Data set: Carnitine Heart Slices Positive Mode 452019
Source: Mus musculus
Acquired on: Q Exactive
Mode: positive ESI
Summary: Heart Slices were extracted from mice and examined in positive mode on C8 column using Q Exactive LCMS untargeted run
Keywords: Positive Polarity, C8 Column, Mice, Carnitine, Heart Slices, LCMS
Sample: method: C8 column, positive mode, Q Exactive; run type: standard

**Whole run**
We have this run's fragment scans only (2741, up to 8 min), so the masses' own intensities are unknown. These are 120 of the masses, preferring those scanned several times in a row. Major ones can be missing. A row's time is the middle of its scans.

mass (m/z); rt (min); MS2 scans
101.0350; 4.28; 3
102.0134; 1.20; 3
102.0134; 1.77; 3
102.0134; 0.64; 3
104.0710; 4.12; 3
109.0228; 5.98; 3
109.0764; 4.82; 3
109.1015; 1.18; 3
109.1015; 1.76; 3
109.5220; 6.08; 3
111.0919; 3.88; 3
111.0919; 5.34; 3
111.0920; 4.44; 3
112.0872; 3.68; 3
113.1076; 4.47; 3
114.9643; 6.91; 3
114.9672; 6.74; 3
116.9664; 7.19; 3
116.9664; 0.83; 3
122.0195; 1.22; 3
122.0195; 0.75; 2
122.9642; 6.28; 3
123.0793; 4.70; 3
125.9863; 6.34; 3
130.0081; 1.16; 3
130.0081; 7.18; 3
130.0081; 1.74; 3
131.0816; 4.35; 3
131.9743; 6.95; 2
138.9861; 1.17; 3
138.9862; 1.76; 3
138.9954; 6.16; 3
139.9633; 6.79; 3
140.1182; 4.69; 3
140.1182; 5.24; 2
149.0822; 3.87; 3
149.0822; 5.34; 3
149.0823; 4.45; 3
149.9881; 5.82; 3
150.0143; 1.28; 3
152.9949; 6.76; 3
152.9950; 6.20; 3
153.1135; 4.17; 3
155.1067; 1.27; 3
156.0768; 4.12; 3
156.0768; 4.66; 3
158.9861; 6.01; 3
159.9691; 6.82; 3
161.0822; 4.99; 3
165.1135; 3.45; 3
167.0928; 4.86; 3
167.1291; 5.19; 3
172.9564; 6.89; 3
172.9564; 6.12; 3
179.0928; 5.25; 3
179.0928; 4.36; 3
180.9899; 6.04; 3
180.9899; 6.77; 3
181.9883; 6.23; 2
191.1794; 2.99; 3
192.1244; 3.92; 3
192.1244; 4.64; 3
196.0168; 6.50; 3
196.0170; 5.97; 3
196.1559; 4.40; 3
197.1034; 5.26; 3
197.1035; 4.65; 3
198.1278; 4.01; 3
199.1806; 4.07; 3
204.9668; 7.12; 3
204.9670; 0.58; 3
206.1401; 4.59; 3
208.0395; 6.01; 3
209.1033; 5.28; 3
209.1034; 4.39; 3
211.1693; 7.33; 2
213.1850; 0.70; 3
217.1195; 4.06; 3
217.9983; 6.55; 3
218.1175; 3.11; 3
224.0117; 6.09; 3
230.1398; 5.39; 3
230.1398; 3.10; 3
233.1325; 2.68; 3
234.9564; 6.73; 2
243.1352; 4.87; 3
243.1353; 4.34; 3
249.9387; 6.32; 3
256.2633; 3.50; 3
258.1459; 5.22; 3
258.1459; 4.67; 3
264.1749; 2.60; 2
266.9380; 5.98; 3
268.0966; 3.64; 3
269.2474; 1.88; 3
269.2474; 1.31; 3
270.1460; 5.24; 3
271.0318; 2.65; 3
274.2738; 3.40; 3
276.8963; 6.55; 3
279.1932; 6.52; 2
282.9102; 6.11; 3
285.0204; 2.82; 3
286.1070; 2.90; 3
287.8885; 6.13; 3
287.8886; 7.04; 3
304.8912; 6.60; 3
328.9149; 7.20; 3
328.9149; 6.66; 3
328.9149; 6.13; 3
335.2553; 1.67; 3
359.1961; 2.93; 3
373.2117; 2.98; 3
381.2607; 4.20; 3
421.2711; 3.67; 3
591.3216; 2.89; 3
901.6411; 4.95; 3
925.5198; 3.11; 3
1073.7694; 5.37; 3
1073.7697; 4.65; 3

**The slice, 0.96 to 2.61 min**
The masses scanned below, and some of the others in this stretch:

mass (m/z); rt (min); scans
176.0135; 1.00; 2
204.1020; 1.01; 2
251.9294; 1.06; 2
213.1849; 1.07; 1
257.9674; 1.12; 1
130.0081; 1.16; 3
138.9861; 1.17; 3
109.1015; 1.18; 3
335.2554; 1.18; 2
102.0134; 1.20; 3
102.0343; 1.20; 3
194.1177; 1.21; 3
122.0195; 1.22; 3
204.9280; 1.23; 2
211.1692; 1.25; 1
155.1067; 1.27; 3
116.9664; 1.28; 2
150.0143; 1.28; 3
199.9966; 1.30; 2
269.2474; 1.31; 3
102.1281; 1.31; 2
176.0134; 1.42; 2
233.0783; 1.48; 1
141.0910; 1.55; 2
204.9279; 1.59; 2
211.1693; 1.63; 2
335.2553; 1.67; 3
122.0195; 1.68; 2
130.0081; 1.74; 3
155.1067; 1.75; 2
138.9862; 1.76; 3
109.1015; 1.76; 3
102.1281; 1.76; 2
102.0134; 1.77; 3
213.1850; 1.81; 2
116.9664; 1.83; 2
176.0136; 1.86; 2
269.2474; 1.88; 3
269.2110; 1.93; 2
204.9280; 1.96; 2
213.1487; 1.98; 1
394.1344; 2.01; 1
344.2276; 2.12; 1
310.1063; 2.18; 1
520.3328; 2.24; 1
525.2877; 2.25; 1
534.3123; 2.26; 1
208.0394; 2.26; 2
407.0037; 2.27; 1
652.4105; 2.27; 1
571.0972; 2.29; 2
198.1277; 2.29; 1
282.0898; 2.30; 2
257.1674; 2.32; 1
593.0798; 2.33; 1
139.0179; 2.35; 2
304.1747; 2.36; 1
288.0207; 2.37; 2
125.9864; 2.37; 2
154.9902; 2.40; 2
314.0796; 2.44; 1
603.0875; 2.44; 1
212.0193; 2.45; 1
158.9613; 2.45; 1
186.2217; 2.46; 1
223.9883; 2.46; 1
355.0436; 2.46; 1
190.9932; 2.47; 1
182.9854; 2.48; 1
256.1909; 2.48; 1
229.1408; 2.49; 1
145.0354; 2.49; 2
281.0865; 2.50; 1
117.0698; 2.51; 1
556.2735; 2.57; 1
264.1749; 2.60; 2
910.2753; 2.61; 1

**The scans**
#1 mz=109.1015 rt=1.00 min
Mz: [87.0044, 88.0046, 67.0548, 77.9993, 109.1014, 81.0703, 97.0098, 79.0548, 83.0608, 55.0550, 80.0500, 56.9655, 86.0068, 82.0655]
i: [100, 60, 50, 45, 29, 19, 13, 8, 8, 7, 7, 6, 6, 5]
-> Composition C8H13+; not identified further. Possibly formed in the source. Some main peaks are unassigned, so the spectrum may be mixed.

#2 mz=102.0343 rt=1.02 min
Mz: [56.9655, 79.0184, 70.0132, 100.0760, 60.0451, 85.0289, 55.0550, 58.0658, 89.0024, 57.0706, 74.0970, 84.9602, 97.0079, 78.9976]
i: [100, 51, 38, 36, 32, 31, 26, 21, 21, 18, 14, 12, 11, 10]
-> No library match. No confident formula.

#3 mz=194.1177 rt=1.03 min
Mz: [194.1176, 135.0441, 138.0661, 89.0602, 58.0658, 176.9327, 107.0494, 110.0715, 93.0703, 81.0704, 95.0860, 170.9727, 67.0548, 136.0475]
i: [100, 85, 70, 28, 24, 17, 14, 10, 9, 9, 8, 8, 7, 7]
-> C11H16NO2+; most likely C11H15NO2 as [M+H]+. No structure assigned. A better scan would help confirm this.
Peak assignments:
  58.0658 C3H8N+ (C8H8O2 lost)
  67.0548 C5H7+ (C6H9NO2 lost)
  81.0704 C6H9+ (C5H7NO2 lost)
  93.0703 C7H9+ (C4H7NO2 lost)
  95.0860 C7H11+ (C4H5NO2 lost)
  107.0494 C7H7O+ (C4H9NO lost)
  135.0441 C8H7O2+ (C3H9N lost)
  194.1176 precursor

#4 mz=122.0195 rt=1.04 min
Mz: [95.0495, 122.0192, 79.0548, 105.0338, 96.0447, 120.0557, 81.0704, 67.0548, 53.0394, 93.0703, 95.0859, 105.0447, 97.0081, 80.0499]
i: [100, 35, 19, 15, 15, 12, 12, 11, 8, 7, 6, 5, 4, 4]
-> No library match. No confident formula.

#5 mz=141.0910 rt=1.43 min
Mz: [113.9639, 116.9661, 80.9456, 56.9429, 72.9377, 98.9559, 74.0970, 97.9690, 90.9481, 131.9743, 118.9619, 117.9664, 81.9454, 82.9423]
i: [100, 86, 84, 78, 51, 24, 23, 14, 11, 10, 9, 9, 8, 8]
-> Reads as inorganic or metal-containing ion.

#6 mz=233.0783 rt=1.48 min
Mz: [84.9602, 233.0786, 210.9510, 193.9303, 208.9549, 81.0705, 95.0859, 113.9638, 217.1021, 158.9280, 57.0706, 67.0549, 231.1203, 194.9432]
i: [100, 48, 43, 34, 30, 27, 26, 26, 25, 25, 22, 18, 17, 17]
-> Tentative composition C11H14NaO4+. The call may need more than this one scan. Some main peaks are unassigned, so the spectrum may be mixed.

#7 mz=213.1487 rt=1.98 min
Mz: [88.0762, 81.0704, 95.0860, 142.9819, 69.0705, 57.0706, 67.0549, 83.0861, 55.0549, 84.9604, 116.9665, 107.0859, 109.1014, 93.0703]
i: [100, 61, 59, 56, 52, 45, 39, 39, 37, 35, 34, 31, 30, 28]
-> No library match. No confident formula. Fragments with one fitting formula: 109.1014 C8H13+, 107.0859 C8H11+, 95.0860 C7H11+, 93.0703 C7H9+, 83.0861 C6H11+, 81.0704 C6H9+.

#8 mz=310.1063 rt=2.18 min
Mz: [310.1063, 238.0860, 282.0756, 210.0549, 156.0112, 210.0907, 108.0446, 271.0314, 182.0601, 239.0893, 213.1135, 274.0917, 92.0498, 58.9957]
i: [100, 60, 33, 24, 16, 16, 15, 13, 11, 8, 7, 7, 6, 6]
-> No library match. Formula candidates: C10H20N3O6S+ 0.58; C18H16NO4+ 0.08. Top candidate: [M+H]+ of C10H19N3O6S. Assuming C10H20N3O6S+: fragment formulas: 282.0756 C8H16N3O6S+, 238.0860 C7H16N3O4S+, 210.0907 C6H16N3O3S+, 210.0549 C5H12N3O4S+, 182.0601 C4H12N3O3S+, 156.0112 C6H6NO2S+, 108.0446 C6H6NO+, 92.0498 C6H6N+, 58.9957 C2H3S+. Mass differences fit C2H4 to 282.0756.

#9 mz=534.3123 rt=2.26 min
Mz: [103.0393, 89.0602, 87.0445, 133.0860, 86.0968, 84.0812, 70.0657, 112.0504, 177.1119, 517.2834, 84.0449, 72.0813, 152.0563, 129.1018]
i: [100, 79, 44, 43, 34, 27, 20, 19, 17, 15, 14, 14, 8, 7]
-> Tentative composition C22H48NO13+.
Peak assignments:
  87.0445 C4H7O2+
  89.0602 C4H9O2+
  103.0393 C4H7O3+
  133.0860 C6H13O3+
  152.0563 C4H10NO5+
  177.1119 C8H17O4+

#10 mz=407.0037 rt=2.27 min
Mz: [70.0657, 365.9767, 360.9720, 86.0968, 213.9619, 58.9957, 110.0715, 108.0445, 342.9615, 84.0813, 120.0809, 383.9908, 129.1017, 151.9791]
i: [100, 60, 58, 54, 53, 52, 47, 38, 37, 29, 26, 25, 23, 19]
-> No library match. No confident formula. Fragments with one fitting formula: 120.0809 C8H10N+, 110.0715 C5H8N3+, 108.0445 C6H6NO+, 86.0968 C5H12N+, 84.0813 C5H10N+, 70.0657 C4H8N+. Possible markers: 120.0809 (phenylalanine immonium), 110.0715 (histidine immonium), 86.0968 (leucine or isoleucine immonium).

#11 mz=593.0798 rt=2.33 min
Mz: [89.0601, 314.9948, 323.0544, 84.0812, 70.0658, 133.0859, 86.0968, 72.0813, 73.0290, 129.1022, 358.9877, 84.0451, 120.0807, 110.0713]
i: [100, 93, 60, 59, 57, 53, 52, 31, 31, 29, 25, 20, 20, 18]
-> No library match. No confident formula. Fragments with one fitting formula: 133.0859 C6H13O3+, 129.1022 C6H13N2O+, 120.0807 C8H10N+, 110.0713 C5H8N3+, 89.0601 C4H9O2+, 86.0968 C5H12N+, 84.0812 C5H10N+, 72.0813 C4H10N+. Possible markers: 133.0859 (polyethylene glycol unit), 120.0807 (phenylalanine immonium), 110.0713 (histidine immonium).

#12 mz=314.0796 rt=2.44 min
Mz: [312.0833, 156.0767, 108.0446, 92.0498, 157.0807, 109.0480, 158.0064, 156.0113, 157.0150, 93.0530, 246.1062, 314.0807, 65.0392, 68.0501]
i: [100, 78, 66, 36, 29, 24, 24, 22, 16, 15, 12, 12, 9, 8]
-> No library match. No confident formula. Fragments with one fitting formula: 156.0767 C6H10N3O2+, 108.0446 C6H6NO+, 92.0498 C6H6N+, 65.0392 C5H5+.

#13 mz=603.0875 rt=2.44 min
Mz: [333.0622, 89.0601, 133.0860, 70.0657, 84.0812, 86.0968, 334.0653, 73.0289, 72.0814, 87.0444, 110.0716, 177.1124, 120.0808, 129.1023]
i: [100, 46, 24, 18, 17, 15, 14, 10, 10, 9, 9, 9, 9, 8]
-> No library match. No confident formula. Fragments with one fitting formula: 133.0860 C6H13O3+, 129.1023 C6H13N2O+, 120.0808 C8H10N+, 110.0716 C5H8N3+, 89.0601 C4H9O2+, 87.0444 C4H7O2+, 86.0968 C5H12N+, 84.0812 C5H10N+, 73.0289 C3H5O2+, 70.0657 C4H8N+. Possible markers: 133.0860 (polyethylene glycol unit), 89.0601 (polyethylene glycol unit), 86.0968 (leucine or isoleucine immonium).

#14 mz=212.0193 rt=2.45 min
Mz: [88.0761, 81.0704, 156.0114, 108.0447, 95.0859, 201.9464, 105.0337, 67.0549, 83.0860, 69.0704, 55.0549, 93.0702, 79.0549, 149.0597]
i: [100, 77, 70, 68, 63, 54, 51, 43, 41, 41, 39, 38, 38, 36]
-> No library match. No confident formula. Fragments with one fitting formula: 108.0447 C6H6NO+.

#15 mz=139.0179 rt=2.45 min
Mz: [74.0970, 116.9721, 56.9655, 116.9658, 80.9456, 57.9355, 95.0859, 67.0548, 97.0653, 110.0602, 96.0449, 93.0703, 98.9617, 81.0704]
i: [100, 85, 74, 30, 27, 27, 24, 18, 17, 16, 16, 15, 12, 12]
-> Reads as inorganic or metal-containing ion. A better scan would help confirm this.

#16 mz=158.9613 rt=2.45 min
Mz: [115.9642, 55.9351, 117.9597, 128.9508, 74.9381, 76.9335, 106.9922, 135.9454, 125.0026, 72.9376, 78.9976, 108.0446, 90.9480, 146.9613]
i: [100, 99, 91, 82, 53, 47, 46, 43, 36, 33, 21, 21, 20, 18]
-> Reads as salt cluster ion.

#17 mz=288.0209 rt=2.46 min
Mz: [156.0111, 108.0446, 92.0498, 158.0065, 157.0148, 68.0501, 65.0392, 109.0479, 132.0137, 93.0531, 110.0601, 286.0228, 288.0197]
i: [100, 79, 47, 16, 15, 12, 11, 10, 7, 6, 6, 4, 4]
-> [M+H]+ of C10H10ClN3O3S; best candidate, uncertain: Cc1onc(NS(=O)(=O)c2ccc(N)cc2)c1Cl.
Ranked candidates for C10H10ClN3O3S [M+H]+:
  Cc1onc(NS(=O)(=O)c2ccc(N)cc2)c1Cl 67%
  something else 33%
Peak assignments:
  65.0392 C5H5+
  68.0501 C4H6N+
  92.0498 C6H6N+ (C4H5ClN2O3S lost)
  108.0446 C6H6NO+ (C4H5ClN2O2S lost)
  110.0601 C6H8NO+ (C4H3ClN2O2S lost)
  156.0111 C6H6NO2S+ (C4H5ClN2O lost)
  288.0197 precursor

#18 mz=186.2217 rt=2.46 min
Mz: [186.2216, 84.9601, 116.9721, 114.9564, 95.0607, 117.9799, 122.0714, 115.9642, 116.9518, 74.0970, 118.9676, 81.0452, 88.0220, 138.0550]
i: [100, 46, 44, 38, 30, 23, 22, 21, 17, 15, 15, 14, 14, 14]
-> Tentative composition C12H28N+. A better scan would help confirm this. Some main peaks are unassigned, so the spectrum may be mixed.

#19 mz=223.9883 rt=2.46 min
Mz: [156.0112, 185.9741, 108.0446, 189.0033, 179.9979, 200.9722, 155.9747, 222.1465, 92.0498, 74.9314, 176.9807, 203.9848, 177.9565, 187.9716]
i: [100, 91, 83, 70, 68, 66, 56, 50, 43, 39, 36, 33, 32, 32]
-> Probably not a sample metabolite as such: iron adduct ion, FeC8H7N3Na+.

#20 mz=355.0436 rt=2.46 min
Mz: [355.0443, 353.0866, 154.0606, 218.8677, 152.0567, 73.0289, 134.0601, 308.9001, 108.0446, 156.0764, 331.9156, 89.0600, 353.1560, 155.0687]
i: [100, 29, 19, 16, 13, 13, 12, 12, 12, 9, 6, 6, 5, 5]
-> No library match. No confident formula. Fragments with one fitting formula: 108.0446 C6H6NO+, 89.0600 C4H9O2+, 73.0289 C3H5O2+. Possible markers: 89.0600 (polyethylene glycol unit).

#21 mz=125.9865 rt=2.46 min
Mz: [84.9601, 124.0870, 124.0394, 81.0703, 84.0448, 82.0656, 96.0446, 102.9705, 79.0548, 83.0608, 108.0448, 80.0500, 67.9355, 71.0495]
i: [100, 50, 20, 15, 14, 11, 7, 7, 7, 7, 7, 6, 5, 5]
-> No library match. No confident formula.

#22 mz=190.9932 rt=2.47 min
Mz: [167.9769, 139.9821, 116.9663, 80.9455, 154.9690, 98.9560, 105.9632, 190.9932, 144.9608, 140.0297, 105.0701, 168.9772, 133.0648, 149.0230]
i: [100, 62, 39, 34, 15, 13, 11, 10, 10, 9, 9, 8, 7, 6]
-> Reads as inorganic or metal-containing ion.

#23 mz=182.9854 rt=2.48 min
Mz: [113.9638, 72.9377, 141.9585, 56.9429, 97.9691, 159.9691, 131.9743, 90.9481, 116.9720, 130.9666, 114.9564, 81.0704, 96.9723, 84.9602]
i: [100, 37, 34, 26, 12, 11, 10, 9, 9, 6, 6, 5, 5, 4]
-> Reads as inorganic or metal-containing ion.

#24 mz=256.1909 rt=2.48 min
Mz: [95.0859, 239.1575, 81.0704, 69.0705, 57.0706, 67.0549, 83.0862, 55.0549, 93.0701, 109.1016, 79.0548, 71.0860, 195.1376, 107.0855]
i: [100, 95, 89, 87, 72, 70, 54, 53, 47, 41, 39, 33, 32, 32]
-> C14H26NO3+; most likely C14H22O3 as [M+NH4]+. No structure assigned.
Peak assignments:
  55.0549 C4H7+
  57.0706 C4H9+ (C10H17NO3 lost)
  67.0549 C5H7+ (C9H19NO3 lost)
  69.0705 C5H9+ (C9H17NO3 lost)
  71.0860 C5H11+ (C9H15NO3 lost)
  79.0548 C6H7+ (C8H19NO3 lost)
  81.0704 C6H9+ (C8H17NO3 lost)
  83.0862 C6H11+ (C8H15NO3 lost)
  93.0701 C7H9+ (C7H17NO3 lost)
  95.0859 C7H11+ (C7H15NO3 lost)
  107.0855 C8H11+ (C6H15NO3 lost)
  109.1016 C8H13+ (C6H13NO3 lost)
  195.1376 C12H19O2+ (C2H7NO lost)

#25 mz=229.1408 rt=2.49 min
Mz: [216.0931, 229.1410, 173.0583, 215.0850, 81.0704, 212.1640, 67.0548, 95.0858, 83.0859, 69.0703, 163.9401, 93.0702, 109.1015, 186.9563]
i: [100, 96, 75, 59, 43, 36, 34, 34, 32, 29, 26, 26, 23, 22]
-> Tentative composition C10H22NaO4+. Another ion of the same compound would help confirm this.

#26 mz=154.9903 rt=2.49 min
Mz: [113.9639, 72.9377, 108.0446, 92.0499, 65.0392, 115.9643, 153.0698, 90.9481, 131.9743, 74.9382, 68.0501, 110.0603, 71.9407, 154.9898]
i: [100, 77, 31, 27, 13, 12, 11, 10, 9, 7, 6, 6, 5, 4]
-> Probably not a sample metabolite as such: iron adduct ion, FeC4H7N2O+. A better scan would help confirm this.

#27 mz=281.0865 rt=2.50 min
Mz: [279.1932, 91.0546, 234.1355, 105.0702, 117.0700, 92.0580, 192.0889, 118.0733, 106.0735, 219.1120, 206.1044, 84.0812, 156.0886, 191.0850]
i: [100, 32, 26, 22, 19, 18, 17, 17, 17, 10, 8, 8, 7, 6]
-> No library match. No confident formula. Fragments with one fitting formula: 91.0546 C7H7+, 84.0812 C5H10N+. Possible markers: 91.0546 (benzyl or tropylium).

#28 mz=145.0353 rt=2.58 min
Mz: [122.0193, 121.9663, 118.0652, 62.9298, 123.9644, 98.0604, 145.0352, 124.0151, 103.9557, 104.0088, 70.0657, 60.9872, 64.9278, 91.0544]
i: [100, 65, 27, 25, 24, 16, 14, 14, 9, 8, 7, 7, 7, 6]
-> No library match. No confident formula.

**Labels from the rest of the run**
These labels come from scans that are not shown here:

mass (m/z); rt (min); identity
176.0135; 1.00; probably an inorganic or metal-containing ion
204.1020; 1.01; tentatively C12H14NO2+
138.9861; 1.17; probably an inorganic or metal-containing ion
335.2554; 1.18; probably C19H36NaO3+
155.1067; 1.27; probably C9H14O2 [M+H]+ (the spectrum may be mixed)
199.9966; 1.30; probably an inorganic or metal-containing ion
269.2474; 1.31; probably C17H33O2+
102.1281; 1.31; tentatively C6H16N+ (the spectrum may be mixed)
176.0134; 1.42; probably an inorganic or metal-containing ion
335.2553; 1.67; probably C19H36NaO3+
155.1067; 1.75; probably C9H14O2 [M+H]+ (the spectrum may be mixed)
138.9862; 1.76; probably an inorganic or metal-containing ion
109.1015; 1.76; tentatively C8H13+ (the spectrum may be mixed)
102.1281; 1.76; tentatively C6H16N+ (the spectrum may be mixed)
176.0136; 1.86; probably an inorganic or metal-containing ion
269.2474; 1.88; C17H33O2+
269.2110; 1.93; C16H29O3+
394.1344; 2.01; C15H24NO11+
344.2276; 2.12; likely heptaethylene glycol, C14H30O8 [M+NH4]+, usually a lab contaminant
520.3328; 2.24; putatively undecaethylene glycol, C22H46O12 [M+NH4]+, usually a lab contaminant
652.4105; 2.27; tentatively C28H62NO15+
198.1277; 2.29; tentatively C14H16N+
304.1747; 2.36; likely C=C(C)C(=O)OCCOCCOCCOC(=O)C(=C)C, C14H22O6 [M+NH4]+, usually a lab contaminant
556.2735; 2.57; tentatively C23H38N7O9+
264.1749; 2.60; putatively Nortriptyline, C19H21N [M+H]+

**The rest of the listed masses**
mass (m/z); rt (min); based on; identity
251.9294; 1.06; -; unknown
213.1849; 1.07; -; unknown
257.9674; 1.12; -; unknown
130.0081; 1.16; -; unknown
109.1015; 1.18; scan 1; probably C8H13+ (the spectrum may be mixed)
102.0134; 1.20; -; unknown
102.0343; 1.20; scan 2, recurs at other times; unknown (perhaps background, or a peak's tail)
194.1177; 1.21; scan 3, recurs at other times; probably C11H15NO2 [M+H]+ (perhaps background, or a peak's tail)
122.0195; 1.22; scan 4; unknown
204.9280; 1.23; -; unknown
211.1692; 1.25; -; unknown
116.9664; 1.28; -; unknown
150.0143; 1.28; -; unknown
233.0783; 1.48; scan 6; tentatively C11H14NaO4+ (the spectrum may be mixed)
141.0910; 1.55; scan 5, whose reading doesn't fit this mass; unknown
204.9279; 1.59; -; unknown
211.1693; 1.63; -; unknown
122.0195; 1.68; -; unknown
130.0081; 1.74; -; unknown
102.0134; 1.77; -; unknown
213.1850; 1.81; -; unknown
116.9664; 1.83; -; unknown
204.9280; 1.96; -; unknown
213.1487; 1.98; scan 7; unknown
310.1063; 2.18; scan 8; unknown
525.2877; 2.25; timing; probably [M+Na]+ of the molecule that gives 520.3328 (putatively undecaethylene glycol), usually a lab contaminant
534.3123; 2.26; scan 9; tentatively C22H48NO13+
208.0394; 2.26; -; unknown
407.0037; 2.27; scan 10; unknown
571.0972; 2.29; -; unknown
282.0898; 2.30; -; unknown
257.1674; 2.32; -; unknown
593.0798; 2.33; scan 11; unknown
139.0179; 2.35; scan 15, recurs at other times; probably an inorganic or metal-containing ion (perhaps background, or a peak's tail)
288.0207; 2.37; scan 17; tentatively Cc1onc(NS(=O)(=O)c2ccc(N)cc2)c1Cl, C10H10ClN3O3S [M+H]+, often an added standard
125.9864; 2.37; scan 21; unknown
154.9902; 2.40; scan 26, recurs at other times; probably an iron adduct ion (perhaps background, or a peak's tail)
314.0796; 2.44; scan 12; unknown
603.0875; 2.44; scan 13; unknown
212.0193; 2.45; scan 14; unknown
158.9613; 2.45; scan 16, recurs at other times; probably a salt cluster ion (perhaps background, or a peak's tail)
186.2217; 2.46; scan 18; tentatively C12H28N+ (the spectrum may be mixed)
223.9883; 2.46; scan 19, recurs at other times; probably an iron adduct ion (perhaps background, or a peak's tail)
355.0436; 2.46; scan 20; unknown
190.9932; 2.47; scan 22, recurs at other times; probably an inorganic or metal-containing ion (perhaps background, or a peak's tail)
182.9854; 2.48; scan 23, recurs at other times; probably an inorganic or metal-containing ion (perhaps background, or a peak's tail)
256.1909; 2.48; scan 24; probably C14H22O3 [M+NH4]+
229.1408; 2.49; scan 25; tentatively C10H22NaO4+
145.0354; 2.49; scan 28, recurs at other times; unknown (perhaps background, or a peak's tail)
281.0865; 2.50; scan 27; unknown
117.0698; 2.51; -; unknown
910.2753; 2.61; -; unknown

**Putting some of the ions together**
- At 2.24 min, 2 masses probably come from one molecule, putatively undecaethylene glycol (C22H46O12), usually a lab contaminant: 520.3328 [M+NH4]+ and 525.2877 [M+Na]+.